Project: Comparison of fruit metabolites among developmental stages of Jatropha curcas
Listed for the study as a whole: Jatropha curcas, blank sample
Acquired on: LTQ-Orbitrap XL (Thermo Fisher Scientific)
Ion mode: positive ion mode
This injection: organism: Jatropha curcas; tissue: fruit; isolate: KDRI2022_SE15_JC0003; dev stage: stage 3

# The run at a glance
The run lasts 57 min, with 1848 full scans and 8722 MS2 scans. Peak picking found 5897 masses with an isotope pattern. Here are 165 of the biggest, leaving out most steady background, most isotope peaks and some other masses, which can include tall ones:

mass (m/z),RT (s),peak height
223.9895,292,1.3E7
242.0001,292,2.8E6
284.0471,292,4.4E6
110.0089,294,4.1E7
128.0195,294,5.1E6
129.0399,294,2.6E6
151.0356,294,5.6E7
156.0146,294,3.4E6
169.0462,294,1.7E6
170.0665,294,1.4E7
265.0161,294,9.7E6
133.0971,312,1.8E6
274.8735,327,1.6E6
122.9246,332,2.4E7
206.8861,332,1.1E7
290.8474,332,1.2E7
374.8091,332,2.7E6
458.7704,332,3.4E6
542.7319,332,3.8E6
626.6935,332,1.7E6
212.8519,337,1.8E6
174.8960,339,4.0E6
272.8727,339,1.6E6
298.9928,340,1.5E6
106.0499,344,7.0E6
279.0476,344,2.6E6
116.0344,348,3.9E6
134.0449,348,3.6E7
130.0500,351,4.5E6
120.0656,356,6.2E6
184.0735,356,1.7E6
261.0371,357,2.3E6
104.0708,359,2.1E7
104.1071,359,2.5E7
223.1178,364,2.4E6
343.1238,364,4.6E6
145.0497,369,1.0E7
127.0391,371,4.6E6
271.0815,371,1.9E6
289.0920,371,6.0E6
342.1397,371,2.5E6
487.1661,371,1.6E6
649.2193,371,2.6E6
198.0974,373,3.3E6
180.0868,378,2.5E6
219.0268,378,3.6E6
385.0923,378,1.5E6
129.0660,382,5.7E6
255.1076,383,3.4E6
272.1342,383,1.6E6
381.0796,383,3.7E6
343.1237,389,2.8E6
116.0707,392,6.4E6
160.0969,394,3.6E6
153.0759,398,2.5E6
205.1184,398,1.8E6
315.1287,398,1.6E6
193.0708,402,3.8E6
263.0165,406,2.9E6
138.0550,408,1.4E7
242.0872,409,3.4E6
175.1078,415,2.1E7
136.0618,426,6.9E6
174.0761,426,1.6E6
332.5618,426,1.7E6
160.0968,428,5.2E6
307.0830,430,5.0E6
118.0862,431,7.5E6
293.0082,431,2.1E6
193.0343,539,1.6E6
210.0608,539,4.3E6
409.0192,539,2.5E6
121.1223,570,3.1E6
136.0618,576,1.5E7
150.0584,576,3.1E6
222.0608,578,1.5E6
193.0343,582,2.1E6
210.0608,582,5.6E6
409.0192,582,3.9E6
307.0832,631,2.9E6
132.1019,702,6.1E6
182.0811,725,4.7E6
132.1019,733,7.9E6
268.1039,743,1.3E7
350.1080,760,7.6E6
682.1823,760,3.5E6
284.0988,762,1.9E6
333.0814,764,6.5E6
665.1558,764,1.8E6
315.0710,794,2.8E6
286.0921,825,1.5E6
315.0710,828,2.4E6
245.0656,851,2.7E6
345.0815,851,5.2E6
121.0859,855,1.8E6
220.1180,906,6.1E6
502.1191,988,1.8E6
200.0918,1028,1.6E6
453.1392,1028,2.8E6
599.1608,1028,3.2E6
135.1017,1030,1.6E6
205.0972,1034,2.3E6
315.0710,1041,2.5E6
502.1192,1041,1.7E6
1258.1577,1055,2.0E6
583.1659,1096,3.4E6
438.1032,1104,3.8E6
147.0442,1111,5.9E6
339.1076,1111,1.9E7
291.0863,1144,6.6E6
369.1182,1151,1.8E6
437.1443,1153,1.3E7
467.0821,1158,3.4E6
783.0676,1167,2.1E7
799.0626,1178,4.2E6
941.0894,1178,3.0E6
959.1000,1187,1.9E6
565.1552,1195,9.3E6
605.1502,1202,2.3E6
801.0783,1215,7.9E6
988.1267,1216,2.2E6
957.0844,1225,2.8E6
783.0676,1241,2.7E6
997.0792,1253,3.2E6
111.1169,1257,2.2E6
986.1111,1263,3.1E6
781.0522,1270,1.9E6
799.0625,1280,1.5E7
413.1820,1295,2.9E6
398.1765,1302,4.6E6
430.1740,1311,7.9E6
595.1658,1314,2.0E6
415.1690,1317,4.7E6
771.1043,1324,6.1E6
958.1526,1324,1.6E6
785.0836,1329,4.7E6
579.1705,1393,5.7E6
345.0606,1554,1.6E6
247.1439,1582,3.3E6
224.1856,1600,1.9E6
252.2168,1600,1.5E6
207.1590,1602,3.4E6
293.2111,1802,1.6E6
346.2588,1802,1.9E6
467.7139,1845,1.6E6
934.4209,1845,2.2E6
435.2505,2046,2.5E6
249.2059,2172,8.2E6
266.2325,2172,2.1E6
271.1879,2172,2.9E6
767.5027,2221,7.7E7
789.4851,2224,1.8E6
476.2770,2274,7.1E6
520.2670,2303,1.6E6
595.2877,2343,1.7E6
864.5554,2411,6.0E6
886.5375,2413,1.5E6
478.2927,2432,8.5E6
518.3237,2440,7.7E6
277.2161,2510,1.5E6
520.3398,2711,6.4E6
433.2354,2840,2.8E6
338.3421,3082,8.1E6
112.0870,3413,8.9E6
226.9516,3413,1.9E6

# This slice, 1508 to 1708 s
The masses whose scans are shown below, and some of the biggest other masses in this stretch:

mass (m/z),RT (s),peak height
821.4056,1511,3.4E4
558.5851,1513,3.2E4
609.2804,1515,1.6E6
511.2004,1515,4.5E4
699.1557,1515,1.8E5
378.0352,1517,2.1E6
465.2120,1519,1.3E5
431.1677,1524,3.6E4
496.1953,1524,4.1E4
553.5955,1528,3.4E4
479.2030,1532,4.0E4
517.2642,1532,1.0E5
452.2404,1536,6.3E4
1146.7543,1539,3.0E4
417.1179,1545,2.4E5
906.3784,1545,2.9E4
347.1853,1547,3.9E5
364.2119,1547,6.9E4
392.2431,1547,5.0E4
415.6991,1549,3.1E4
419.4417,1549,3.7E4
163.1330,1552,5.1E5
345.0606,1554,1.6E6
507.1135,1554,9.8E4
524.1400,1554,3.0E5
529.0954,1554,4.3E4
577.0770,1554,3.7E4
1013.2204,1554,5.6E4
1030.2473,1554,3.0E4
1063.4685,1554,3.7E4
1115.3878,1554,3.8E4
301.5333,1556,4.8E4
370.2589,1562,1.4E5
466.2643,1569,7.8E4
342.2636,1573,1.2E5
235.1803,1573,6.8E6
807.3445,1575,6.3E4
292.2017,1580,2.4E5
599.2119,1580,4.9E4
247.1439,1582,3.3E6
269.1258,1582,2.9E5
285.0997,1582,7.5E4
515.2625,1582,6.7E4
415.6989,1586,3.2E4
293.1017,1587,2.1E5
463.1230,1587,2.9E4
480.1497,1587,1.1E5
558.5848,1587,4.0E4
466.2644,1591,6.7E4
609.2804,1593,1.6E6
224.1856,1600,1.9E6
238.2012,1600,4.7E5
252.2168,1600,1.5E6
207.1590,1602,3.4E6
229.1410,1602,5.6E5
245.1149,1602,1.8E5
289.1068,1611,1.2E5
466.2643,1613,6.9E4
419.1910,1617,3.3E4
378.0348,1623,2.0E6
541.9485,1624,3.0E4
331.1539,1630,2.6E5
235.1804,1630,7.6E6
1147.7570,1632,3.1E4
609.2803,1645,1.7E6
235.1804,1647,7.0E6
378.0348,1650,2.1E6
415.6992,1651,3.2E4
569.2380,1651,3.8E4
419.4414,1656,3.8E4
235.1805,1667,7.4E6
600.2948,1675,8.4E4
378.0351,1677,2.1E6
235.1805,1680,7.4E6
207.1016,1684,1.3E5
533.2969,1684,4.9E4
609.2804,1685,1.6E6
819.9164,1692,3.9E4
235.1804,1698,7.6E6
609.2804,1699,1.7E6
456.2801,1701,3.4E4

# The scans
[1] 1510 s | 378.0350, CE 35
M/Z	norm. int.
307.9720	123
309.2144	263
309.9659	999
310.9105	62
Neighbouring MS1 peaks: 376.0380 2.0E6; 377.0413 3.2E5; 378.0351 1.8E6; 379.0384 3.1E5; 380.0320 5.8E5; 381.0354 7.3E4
Likely inorganic or metal-containing ion. This scan alone may not settle the call. Confidence 0.78.

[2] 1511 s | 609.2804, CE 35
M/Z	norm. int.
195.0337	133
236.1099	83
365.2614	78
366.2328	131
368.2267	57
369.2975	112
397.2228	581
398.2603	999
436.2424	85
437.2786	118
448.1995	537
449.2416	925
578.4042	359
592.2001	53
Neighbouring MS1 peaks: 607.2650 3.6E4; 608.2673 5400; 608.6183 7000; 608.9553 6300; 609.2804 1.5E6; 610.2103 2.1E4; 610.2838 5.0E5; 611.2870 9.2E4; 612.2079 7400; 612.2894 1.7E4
[M+H]+ of C33H40N2O9; best candidate, uncertain: Reserpine, COC(=O)C1C2CC3c4[nH]c5cc(OC)ccc5c4CCN3CC2CC(OC(=O)c2cc(OC)c(OC)c(OC)c2)C1OC. This scan alone may not settle the call. Confidence 0.58.
Chance of each structure for C33H40N2O9 [M+H]+: Reserpine, COC(=O)C1C2CC3c4[nH]c5cc(OC)ccc5c4CCN3CC2CC(OC(=O)c2cc(OC)c(OC)c(OC)c2)C1OC (58%) | Methoserpidine, COC(=O)C1C2CC3c4[nH]c5ccc(OC)cc5c4CCN3CC2CC(OC(=O)c2cc(OC)c(OC)c(OC)c2)C1OC (10%) | something else (32%)
Annotated peaks: 449.2416 C27H33N2O4+ | 437.2786 C27H37N2O3+ | 397.2228 C21H33O7+

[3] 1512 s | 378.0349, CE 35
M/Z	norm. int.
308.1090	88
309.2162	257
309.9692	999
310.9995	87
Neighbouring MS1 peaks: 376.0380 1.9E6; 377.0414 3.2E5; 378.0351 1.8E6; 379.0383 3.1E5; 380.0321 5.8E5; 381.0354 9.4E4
Likely inorganic or metal-containing ion. Confidence 0.80.

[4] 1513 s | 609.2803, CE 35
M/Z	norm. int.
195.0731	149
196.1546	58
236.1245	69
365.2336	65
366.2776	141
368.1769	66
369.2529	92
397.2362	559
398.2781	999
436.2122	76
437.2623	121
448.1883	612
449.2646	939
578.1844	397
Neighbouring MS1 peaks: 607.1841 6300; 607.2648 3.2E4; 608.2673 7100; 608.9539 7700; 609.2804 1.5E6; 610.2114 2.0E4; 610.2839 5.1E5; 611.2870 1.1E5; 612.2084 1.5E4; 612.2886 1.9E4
Tentative composition C33H41N2O9+. This scan alone may not settle the call.

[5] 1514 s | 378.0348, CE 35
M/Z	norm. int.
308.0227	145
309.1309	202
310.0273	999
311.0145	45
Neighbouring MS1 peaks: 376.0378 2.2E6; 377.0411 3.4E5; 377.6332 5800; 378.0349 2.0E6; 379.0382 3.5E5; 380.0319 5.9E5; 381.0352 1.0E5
Likely inorganic or metal-containing ion. This scan alone may not settle the call. Confidence 0.78.

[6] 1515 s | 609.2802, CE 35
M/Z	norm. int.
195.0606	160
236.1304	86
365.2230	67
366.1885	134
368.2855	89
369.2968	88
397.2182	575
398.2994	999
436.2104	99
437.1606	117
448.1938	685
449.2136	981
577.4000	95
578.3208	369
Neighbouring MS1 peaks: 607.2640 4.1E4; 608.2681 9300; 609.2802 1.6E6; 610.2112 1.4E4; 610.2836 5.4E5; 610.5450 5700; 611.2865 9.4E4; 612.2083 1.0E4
[M+H]+ of C33H40N2O9; best candidate, uncertain: Reserpine, COC(=O)C1C2CC3c4[nH]c5cc(OC)ccc5c4CCN3CC2CC(OC(=O)c2cc(OC)c(OC)c(OC)c2)C1OC. Confidence 0.56.
Chance of each structure for C33H40N2O9 [M+H]+: Reserpine, COC(=O)C1C2CC3c4[nH]c5cc(OC)ccc5c4CCN3CC2CC(OC(=O)c2cc(OC)c(OC)c(OC)c2)C1OC (56%) | something else (44%)
Annotated peaks: 437.1606 C25H25O7+ | 436.2104 C26H30NO5+ | 195.0606 C5H11N2O6+

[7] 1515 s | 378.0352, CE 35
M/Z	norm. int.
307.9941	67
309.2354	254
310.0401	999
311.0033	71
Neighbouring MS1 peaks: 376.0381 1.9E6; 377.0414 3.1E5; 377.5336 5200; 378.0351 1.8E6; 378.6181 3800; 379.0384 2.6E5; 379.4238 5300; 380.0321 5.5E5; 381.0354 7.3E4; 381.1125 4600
Likely inorganic or metal-containing ion. This scan alone may not settle the call. Confidence 0.78.

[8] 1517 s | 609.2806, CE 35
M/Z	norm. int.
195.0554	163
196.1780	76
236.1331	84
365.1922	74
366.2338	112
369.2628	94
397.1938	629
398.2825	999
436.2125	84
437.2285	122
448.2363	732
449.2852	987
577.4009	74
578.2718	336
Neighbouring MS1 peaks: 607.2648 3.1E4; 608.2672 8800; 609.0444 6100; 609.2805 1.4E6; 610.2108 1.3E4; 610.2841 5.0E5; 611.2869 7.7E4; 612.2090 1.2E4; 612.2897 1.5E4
[M+H]+ of C33H40N2O9; best candidate, uncertain: Reserpine, COC(=O)C1C2CC3c4[nH]c5cc(OC)ccc5c4CCN3CC2CC(OC(=O)c2cc(OC)c(OC)c(OC)c2)C1OC. This scan alone may not settle the call. Confidence 0.58.
Chance of each structure for C33H40N2O9 [M+H]+: Reserpine, COC(=O)C1C2CC3c4[nH]c5cc(OC)ccc5c4CCN3CC2CC(OC(=O)c2cc(OC)c(OC)c(OC)c2)C1OC (58%) | Methoserpidine, COC(=O)C1C2CC3c4[nH]c5ccc(OC)cc5c4CCN3CC2CC(OC(=O)c2cc(OC)c(OC)c(OC)c2)C1OC (10%) | something else (32%)
Annotated peaks: 436.2125 C26H30NO5+ | 398.2825 C29H36N+ | 195.0554 C12H7N2O+

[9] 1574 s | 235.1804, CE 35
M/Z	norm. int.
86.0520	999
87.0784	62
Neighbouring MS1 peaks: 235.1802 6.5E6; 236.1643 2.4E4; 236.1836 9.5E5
Tentative composition C14H23N2O+. Much of the strong signal is not assigned to this ion.

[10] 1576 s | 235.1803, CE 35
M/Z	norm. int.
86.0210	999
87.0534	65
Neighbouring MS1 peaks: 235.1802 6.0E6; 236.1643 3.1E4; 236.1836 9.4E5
Tentative composition C14H23N2O+. This scan alone may not settle the call. Much of the strong signal is not assigned to this ion.

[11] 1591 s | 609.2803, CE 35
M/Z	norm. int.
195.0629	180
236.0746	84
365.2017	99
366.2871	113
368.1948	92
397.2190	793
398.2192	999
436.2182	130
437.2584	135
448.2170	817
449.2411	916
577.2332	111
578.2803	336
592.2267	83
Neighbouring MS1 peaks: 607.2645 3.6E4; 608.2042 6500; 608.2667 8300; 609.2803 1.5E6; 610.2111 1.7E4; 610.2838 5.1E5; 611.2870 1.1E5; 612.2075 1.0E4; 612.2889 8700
[M+H]+ of C33H40N2O9; best candidate, uncertain: Reserpine, COC(=O)C1C2CC3c4[nH]c5cc(OC)ccc5c4CCN3CC2CC(OC(=O)c2cc(OC)c(OC)c(OC)c2)C1OC. Confidence 0.56.
Chance of each structure for C33H40N2O9 [M+H]+: Reserpine, COC(=O)C1C2CC3c4[nH]c5cc(OC)ccc5c4CCN3CC2CC(OC(=O)c2cc(OC)c(OC)c(OC)c2)C1OC (56%) | Methoserpidine, COC(=O)C1C2CC3c4[nH]c5ccc(OC)cc5c4CCN3CC2CC(OC(=O)c2cc(OC)c(OC)c(OC)c2)C1OC (6%) | something else (38%)
Annotated peaks: 449.2411 C27H33N2O4+ | 437.2584 C30H33N2O+ | 398.2192 C20H32NO7+ | 365.2017 C26H25N2+ | 236.0746 C8H14NO7+ | 195.0629 C5H11N2O6+

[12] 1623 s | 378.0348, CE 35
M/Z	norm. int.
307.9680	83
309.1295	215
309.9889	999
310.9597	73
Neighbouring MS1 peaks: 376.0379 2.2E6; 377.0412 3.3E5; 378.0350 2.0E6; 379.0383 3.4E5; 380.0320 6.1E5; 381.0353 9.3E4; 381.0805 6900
Likely inorganic or metal-containing ion. This scan alone may not settle the call. Confidence 0.78.

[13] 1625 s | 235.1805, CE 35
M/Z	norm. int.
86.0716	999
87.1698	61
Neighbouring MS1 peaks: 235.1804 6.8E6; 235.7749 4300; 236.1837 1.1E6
Tentative composition C14H23N2O+. Confidence 0.63.

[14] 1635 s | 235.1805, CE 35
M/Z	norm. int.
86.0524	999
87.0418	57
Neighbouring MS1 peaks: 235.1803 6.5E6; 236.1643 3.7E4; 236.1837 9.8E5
Tentative composition C14H23N2O+. Much of the strong signal is not assigned to this ion.

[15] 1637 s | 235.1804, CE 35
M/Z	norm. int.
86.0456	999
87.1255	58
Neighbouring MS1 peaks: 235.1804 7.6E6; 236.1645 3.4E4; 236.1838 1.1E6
Tentative composition C14H23N2O+. Much of the strong signal is not assigned to this ion.

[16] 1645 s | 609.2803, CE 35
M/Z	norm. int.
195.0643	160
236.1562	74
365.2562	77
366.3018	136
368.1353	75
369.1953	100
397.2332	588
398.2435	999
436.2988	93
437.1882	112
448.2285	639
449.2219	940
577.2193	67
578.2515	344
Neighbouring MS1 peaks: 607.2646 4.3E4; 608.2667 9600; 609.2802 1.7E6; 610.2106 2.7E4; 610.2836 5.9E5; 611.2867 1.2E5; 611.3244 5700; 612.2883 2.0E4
[M+H]+ of C33H40N2O9; best candidate, uncertain: Reserpine, COC(=O)C1C2CC3c4[nH]c5cc(OC)ccc5c4CCN3CC2CC(OC(=O)c2cc(OC)c(OC)c(OC)c2)C1OC. This scan alone may not settle the call. Confidence 0.52.
Chance of each structure for C33H40N2O9 [M+H]+: Reserpine, COC(=O)C1C2CC3c4[nH]c5cc(OC)ccc5c4CCN3CC2CC(OC(=O)c2cc(OC)c(OC)c(OC)c2)C1OC (52%) | Methoserpidine, COC(=O)C1C2CC3c4[nH]c5ccc(OC)cc5c4CCN3CC2CC(OC(=O)c2cc(OC)c(OC)c(OC)c2)C1OC (5%) | something else (43%)
Annotated peaks: 449.2219 C30H29N2O2+ | 448.2285 C31H30NO2+ | 437.1882 C21H29N2O8+ | 397.2332 C20H33N2O6+ | 369.1953 C25H25N2O+ | 368.1353 C17H22NO8+ | 195.0643 C10H11O4+

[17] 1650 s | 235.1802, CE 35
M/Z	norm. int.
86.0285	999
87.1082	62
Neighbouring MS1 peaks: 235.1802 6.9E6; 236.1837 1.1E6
Tentative composition C14H23N2O+. Much of the strong signal is not assigned to this ion.

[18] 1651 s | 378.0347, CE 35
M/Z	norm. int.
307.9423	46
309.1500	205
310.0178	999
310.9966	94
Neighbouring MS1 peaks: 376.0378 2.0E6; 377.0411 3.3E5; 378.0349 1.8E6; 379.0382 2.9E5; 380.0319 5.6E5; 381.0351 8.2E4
Likely inorganic or metal-containing ion. This scan alone may not settle the call. Confidence 0.78.

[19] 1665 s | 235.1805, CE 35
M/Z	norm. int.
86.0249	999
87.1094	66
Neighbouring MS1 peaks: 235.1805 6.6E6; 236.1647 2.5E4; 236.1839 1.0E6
Tentative composition C14H23N2O+. Much of the strong signal is not assigned to this ion.

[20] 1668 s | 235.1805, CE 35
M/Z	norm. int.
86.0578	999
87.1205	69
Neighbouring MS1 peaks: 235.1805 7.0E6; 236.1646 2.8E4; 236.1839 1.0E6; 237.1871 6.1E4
Tentative composition C14H23N2O+. Much of the strong signal is not assigned to this ion.

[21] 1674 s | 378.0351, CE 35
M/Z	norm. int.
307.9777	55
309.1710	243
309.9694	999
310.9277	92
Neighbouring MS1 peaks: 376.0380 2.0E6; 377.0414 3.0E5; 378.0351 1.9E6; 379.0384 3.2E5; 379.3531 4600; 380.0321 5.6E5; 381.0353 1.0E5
Likely inorganic or metal-containing ion. Confidence 0.80.

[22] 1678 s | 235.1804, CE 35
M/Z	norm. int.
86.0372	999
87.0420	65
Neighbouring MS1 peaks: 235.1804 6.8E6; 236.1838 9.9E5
Tentative composition C14H23N2O+. Much of the strong signal is not assigned to this ion.

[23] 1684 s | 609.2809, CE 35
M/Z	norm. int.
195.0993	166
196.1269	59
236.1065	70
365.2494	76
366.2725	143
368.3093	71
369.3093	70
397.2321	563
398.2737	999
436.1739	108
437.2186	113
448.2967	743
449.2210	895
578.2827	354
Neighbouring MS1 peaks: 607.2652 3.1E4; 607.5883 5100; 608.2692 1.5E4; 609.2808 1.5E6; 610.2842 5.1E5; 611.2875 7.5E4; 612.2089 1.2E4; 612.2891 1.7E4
[M+H]+ of C33H40N2O9; best candidate, uncertain: Reserpine, COC(=O)C1C2CC3c4[nH]c5cc(OC)ccc5c4CCN3CC2CC(OC(=O)c2cc(OC)c(OC)c(OC)c2)C1OC. This scan alone may not settle the call. Confidence 0.52.
Chance of each structure for C33H40N2O9 [M+H]+: Reserpine, COC(=O)C1C2CC3c4[nH]c5cc(OC)ccc5c4CCN3CC2CC(OC(=O)c2cc(OC)c(OC)c(OC)c2)C1OC (52%) | Methoserpidine, COC(=O)C1C2CC3c4[nH]c5ccc(OC)cc5c4CCN3CC2CC(OC(=O)c2cc(OC)c(OC)c(OC)c2)C1OC (4%) | something else (44%)
Annotated peaks: 437.2186 C23H33O8+ | 436.1739 C25H26NO6+ | 397.2321 C20H33N2O6+ | 365.2494 C25H33O2+ | 236.1065 C16H14NO+ | 195.0993 C6H15N2O5+

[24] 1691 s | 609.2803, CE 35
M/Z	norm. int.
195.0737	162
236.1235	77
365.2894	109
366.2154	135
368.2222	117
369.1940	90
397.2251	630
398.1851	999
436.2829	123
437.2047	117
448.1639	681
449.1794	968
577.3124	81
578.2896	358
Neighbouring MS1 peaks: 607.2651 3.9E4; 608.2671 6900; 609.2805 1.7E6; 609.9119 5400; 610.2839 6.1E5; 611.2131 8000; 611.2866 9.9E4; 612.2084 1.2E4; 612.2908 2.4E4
[M+H]+ of C33H40N2O9; best candidate, uncertain: Reserpine, COC(=O)C1C2CC3c4[nH]c5cc(OC)ccc5c4CCN3CC2CC(OC(=O)c2cc(OC)c(OC)c(OC)c2)C1OC. This scan alone may not settle the call. Confidence 0.52.
Chance of each structure for C33H40N2O9 [M+H]+: Reserpine, COC(=O)C1C2CC3c4[nH]c5cc(OC)ccc5c4CCN3CC2CC(OC(=O)c2cc(OC)c(OC)c(OC)c2)C1OC (52%) | Methoserpidine, COC(=O)C1C2CC3c4[nH]c5ccc(OC)cc5c4CCN3CC2CC(OC(=O)c2cc(OC)c(OC)c(OC)c2)C1OC (4%) | something else (44%)
Annotated peaks: 449.1794 C23H29O9+ | 437.2047 C25H29N2O5+ | 436.2829 C28H38NO3+ | 368.2222 C23H30NO3+

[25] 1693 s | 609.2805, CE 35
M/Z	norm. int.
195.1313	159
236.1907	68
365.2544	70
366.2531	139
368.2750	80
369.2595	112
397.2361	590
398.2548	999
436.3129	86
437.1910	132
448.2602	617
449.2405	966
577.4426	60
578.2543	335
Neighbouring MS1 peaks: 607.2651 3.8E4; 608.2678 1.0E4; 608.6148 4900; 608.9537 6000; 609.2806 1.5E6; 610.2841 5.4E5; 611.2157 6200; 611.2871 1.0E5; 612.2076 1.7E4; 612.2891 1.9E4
Tentative composition C33H41N2O9+. This scan alone may not settle the call. Confidence 0.76.
Annotated peaks: 437.1910 C21H29N2O8+

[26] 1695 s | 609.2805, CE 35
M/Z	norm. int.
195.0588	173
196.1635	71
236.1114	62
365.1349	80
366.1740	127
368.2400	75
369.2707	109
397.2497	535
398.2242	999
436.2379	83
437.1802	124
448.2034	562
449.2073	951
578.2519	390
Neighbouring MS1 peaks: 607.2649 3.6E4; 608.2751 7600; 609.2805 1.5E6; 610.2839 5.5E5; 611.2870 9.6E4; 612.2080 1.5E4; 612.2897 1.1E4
[M+H]+ of C33H40N2O9; best candidate, uncertain: Reserpine, COC(=O)C1C2CC3c4[nH]c5cc(OC)ccc5c4CCN3CC2CC(OC(=O)c2cc(OC)c(OC)c(OC)c2)C1OC. This scan alone may not settle the call. Confidence 0.58.
Chance of each structure for C33H40N2O9 [M+H]+: Reserpine, COC(=O)C1C2CC3c4[nH]c5cc(OC)ccc5c4CCN3CC2CC(OC(=O)c2cc(OC)c(OC)c(OC)c2)C1OC (58%) | Methoserpidine, COC(=O)C1C2CC3c4[nH]c5ccc(OC)cc5c4CCN3CC2CC(OC(=O)c2cc(OC)c(OC)c(OC)c2)C1OC (4%) | something else (38%)
Annotated peaks: 437.1802 C22H29O9+ | 366.1740 C15H28NO9+ | 236.1114 C9H18NO6+

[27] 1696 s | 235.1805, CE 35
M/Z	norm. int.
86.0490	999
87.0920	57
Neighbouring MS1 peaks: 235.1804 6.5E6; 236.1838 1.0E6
Tentative composition C14H23N2O+. Confidence 0.38.
Annotated peaks: 87.0920 C4H11N2+

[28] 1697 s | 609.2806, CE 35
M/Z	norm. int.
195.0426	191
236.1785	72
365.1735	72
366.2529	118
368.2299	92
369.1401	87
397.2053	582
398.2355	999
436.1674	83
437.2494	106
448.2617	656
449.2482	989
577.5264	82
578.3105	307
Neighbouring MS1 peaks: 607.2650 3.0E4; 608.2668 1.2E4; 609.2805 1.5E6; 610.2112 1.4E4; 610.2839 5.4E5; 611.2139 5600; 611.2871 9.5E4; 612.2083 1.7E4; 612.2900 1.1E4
[M+H]+ of C33H40N2O9; best candidate, uncertain: Reserpine, COC(=O)C1C2CC3c4[nH]c5cc(OC)ccc5c4CCN3CC2CC(OC(=O)c2cc(OC)c(OC)c(OC)c2)C1OC. This scan alone may not settle the call. Confidence 0.52.
Chance of each structure for C33H40N2O9 [M+H]+: Reserpine, COC(=O)C1C2CC3c4[nH]c5cc(OC)ccc5c4CCN3CC2CC(OC(=O)c2cc(OC)c(OC)c(OC)c2)C1OC (52%) | Methoserpidine, COC(=O)C1C2CC3c4[nH]c5ccc(OC)cc5c4CCN3CC2CC(OC(=O)c2cc(OC)c(OC)c(OC)c2)C1OC (4%) | something else (44%)
Annotated peaks: 448.2617 C32H34NO+ | 195.0426 C13H7O2+

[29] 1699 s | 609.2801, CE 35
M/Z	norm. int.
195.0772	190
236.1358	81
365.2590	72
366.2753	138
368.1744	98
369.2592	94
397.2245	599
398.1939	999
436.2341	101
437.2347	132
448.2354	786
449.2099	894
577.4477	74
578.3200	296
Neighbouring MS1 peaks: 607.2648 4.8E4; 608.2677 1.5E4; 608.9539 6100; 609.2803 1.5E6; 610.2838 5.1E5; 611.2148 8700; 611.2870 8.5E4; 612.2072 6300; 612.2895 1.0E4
[M+H]+ of C33H40N2O9; best candidate, uncertain: Reserpine, COC(=O)C1C2CC3c4[nH]c5cc(OC)ccc5c4CCN3CC2CC(OC(=O)c2cc(OC)c(OC)c(OC)c2)C1OC. This scan alone may not settle the call. Confidence 0.58.
Chance of each structure for C33H40N2O9 [M+H]+: Reserpine, COC(=O)C1C2CC3c4[nH]c5cc(OC)ccc5c4CCN3CC2CC(OC(=O)c2cc(OC)c(OC)c(OC)c2)C1OC (58%) | Methoserpidine, COC(=O)C1C2CC3c4[nH]c5ccc(OC)cc5c4CCN3CC2CC(OC(=O)c2cc(OC)c(OC)c(OC)c2)C1OC (5%) | something else (37%)
Annotated peaks: 448.2354 C24H34NO7+ | 436.2341 C23H34NO7+ | 365.2590 C24H33N2O+ | 195.0772 C9H11N2O3+

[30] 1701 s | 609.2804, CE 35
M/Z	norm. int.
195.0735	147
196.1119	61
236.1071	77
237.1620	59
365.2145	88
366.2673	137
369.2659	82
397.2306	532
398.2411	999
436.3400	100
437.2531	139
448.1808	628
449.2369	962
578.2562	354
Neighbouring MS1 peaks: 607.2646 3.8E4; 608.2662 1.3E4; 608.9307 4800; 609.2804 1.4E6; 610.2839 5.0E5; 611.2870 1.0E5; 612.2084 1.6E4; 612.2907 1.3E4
[M+H]+ of C33H40N2O9; best candidate, uncertain: Reserpine, COC(=O)C1C2CC3c4[nH]c5cc(OC)ccc5c4CCN3CC2CC(OC(=O)c2cc(OC)c(OC)c(OC)c2)C1OC. This scan alone may not settle the call. Confidence 0.52.
Chance of each structure for C33H40N2O9 [M+H]+: Reserpine, COC(=O)C1C2CC3c4[nH]c5cc(OC)ccc5c4CCN3CC2CC(OC(=O)c2cc(OC)c(OC)c(OC)c2)C1OC (52%) | Methoserpidine, COC(=O)C1C2CC3c4[nH]c5ccc(OC)cc5c4CCN3CC2CC(OC(=O)c2cc(OC)c(OC)c(OC)c2)C1OC (4%) | something else (44%)
Annotated peaks: 236.1071 C16H14NO+ | 196.1119 C14H14N+

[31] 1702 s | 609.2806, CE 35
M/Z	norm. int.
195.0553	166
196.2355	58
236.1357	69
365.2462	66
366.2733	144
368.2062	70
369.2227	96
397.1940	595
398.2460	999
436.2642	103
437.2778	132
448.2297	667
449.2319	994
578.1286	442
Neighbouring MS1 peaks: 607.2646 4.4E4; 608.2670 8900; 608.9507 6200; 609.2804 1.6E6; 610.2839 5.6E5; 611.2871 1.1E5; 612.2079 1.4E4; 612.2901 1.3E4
[M+H]+ of C33H40N2O9; best candidate, uncertain: Reserpine, COC(=O)C1C2CC3c4[nH]c5cc(OC)ccc5c4CCN3CC2CC(OC(=O)c2cc(OC)c(OC)c(OC)c2)C1OC. This scan alone may not settle the call. Confidence 0.52.
Chance of each structure for C33H40N2O9 [M+H]+: Reserpine, COC(=O)C1C2CC3c4[nH]c5cc(OC)ccc5c4CCN3CC2CC(OC(=O)c2cc(OC)c(OC)c(OC)c2)C1OC (52%) | Methoserpidine, COC(=O)C1C2CC3c4[nH]c5ccc(OC)cc5c4CCN3CC2CC(OC(=O)c2cc(OC)c(OC)c(OC)c2)C1OC (4%) | something else (44%)
Annotated peaks: 437.2778 C27H37N2O3+ | 436.2642 C31H34NO+ | 398.2460 C28H32NO+ | 368.2062 C19H30NO6+ | 195.0553 C12H7N2O+

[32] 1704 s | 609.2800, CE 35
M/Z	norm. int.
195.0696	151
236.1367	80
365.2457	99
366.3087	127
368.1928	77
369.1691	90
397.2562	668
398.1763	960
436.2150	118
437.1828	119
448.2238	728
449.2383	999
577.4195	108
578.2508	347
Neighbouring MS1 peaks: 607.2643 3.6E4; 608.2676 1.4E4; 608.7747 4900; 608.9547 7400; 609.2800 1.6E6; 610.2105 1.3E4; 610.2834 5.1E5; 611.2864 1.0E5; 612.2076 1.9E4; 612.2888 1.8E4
[M+H]+ of C33H40N2O9; best candidate, uncertain: Reserpine, COC(=O)C1C2CC3c4[nH]c5cc(OC)ccc5c4CCN3CC2CC(OC(=O)c2cc(OC)c(OC)c(OC)c2)C1OC. This scan alone may not settle the call. Confidence 0.58.
Chance of each structure for C33H40N2O9 [M+H]+: Reserpine, COC(=O)C1C2CC3c4[nH]c5cc(OC)ccc5c4CCN3CC2CC(OC(=O)c2cc(OC)c(OC)c(OC)c2)C1OC (58%) | Methoserpidine, COC(=O)C1C2CC3c4[nH]c5ccc(OC)cc5c4CCN3CC2CC(OC(=O)c2cc(OC)c(OC)c(OC)c2)C1OC (10%) | something else (32%)
Annotated peaks: 437.1828 C22H29O9+ | 436.2150 C26H30NO5+ | 398.1763 C26H24NO3+ | 368.1928 C15H30NO9+

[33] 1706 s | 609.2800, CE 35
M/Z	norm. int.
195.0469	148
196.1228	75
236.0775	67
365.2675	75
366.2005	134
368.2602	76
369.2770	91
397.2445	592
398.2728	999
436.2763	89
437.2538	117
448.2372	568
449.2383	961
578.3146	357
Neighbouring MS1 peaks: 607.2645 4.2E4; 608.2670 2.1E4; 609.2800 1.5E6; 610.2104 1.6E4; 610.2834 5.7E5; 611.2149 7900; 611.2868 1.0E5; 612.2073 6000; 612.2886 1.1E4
[M+H]+ of C33H40N2O9; best candidate, uncertain: Reserpine, COC(=O)C1C2CC3c4[nH]c5cc(OC)ccc5c4CCN3CC2CC(OC(=O)c2cc(OC)c(OC)c(OC)c2)C1OC. This scan alone may not settle the call. Confidence 0.58.
Chance of each structure for C33H40N2O9 [M+H]+: Reserpine, COC(=O)C1C2CC3c4[nH]c5cc(OC)ccc5c4CCN3CC2CC(OC(=O)c2cc(OC)c(OC)c(OC)c2)C1OC (58%) | Methoserpidine, COC(=O)C1C2CC3c4[nH]c5ccc(OC)cc5c4CCN3CC2CC(OC(=O)c2cc(OC)c(OC)c(OC)c2)C1OC (10%) | something else (32%)
Annotated peaks: 368.2602 C24H34NO2+ | 236.0775 C8H14NO7+

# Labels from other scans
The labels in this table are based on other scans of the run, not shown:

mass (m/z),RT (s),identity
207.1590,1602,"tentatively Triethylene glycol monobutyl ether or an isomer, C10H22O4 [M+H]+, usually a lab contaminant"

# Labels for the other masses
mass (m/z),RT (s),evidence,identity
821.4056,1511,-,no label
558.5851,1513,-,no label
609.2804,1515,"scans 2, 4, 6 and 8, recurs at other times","tentatively Reserpine, C33H40N2O9 [M+H]+, often an added standard (perhaps background, or a peak's tail)"
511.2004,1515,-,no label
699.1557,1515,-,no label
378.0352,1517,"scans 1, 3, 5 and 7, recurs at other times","probably an inorganic or metal-containing ion (perhaps background, or a peak's tail)"
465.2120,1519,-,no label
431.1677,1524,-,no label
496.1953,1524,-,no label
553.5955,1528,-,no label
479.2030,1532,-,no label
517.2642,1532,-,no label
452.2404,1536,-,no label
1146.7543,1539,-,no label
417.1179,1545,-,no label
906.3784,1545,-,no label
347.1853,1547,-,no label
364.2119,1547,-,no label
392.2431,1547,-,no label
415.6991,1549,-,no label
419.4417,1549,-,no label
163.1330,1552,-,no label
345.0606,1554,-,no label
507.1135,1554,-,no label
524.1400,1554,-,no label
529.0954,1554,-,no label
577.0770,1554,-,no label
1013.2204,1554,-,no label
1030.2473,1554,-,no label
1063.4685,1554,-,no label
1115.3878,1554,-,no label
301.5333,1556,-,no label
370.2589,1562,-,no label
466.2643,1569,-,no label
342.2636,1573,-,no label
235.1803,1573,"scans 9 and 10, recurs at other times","tentatively C14H23N2O+ (the spectrum may be mixed) (perhaps background, or a peak's tail)"
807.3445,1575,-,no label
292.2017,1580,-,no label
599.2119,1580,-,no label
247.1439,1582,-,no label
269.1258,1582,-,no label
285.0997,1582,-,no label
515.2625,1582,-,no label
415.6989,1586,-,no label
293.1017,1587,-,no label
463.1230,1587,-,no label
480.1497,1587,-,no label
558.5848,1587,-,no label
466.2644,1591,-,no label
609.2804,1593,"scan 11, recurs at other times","tentatively Reserpine, C33H40N2O9 [M+H]+, often an added standard (perhaps background, or a peak's tail)"
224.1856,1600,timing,"probably [M+NH4]+ of the molecule that gives 207.1590 (tentatively Triethylene glycol monobutyl ether or an isomer), usually a lab contaminant"
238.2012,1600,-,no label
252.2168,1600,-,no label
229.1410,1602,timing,"probably [M+Na]+ of the molecule that gives 207.1590 (tentatively Triethylene glycol monobutyl ether or an isomer), usually a lab contaminant"
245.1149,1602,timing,"probably [M+K]+ of the molecule that gives 207.1590 (tentatively Triethylene glycol monobutyl ether or an isomer), usually a lab contaminant"
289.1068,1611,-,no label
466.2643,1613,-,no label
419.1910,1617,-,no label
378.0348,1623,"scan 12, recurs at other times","probably an inorganic or metal-containing ion (perhaps background, or a peak's tail)"
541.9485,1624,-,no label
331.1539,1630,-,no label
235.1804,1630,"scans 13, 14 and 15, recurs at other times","tentatively C14H23N2O+ (perhaps background, or a peak's tail)"
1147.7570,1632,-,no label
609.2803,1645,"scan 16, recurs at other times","tentatively Reserpine, C33H40N2O9 [M+H]+, often an added standard (perhaps background, or a peak's tail)"
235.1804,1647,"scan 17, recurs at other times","tentatively C14H23N2O+ (the spectrum may be mixed) (perhaps background, or a peak's tail)"
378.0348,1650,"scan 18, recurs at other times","probably an inorganic or metal-containing ion (perhaps background, or a peak's tail)"
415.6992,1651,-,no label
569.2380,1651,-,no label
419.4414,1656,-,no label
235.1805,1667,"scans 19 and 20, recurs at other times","tentatively C14H23N2O+ (the spectrum may be mixed) (perhaps background, or a peak's tail)"
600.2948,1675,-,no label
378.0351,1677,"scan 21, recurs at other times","probably an inorganic or metal-containing ion (perhaps background, or a peak's tail)"
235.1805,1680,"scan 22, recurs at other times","tentatively C14H23N2O+ (the spectrum may be mixed) (perhaps background, or a peak's tail)"
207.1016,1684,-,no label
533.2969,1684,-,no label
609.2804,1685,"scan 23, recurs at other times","tentatively Reserpine, C33H40N2O9 [M+H]+, often an added standard (perhaps background, or a peak's tail)"
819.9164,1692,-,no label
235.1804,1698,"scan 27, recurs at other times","tentatively C14H23N2O+ (perhaps background, or a peak's tail)"
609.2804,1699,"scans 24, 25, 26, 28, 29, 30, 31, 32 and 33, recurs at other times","tentatively Reserpine, C33H40N2O9 [M+H]+, often an added standard (perhaps background, or a peak's tail)"
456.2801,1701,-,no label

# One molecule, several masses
- At 1602 s, 4 masses probably come from one molecule, tentatively Triethylene glycol monobutyl ether or an isomer (C10H22O4), usually a lab contaminant: 207.1590 [M+H]+, 229.1410 [M+Na]+, 224.1856 [M+NH4]+ and 245.1149 [M+K]+.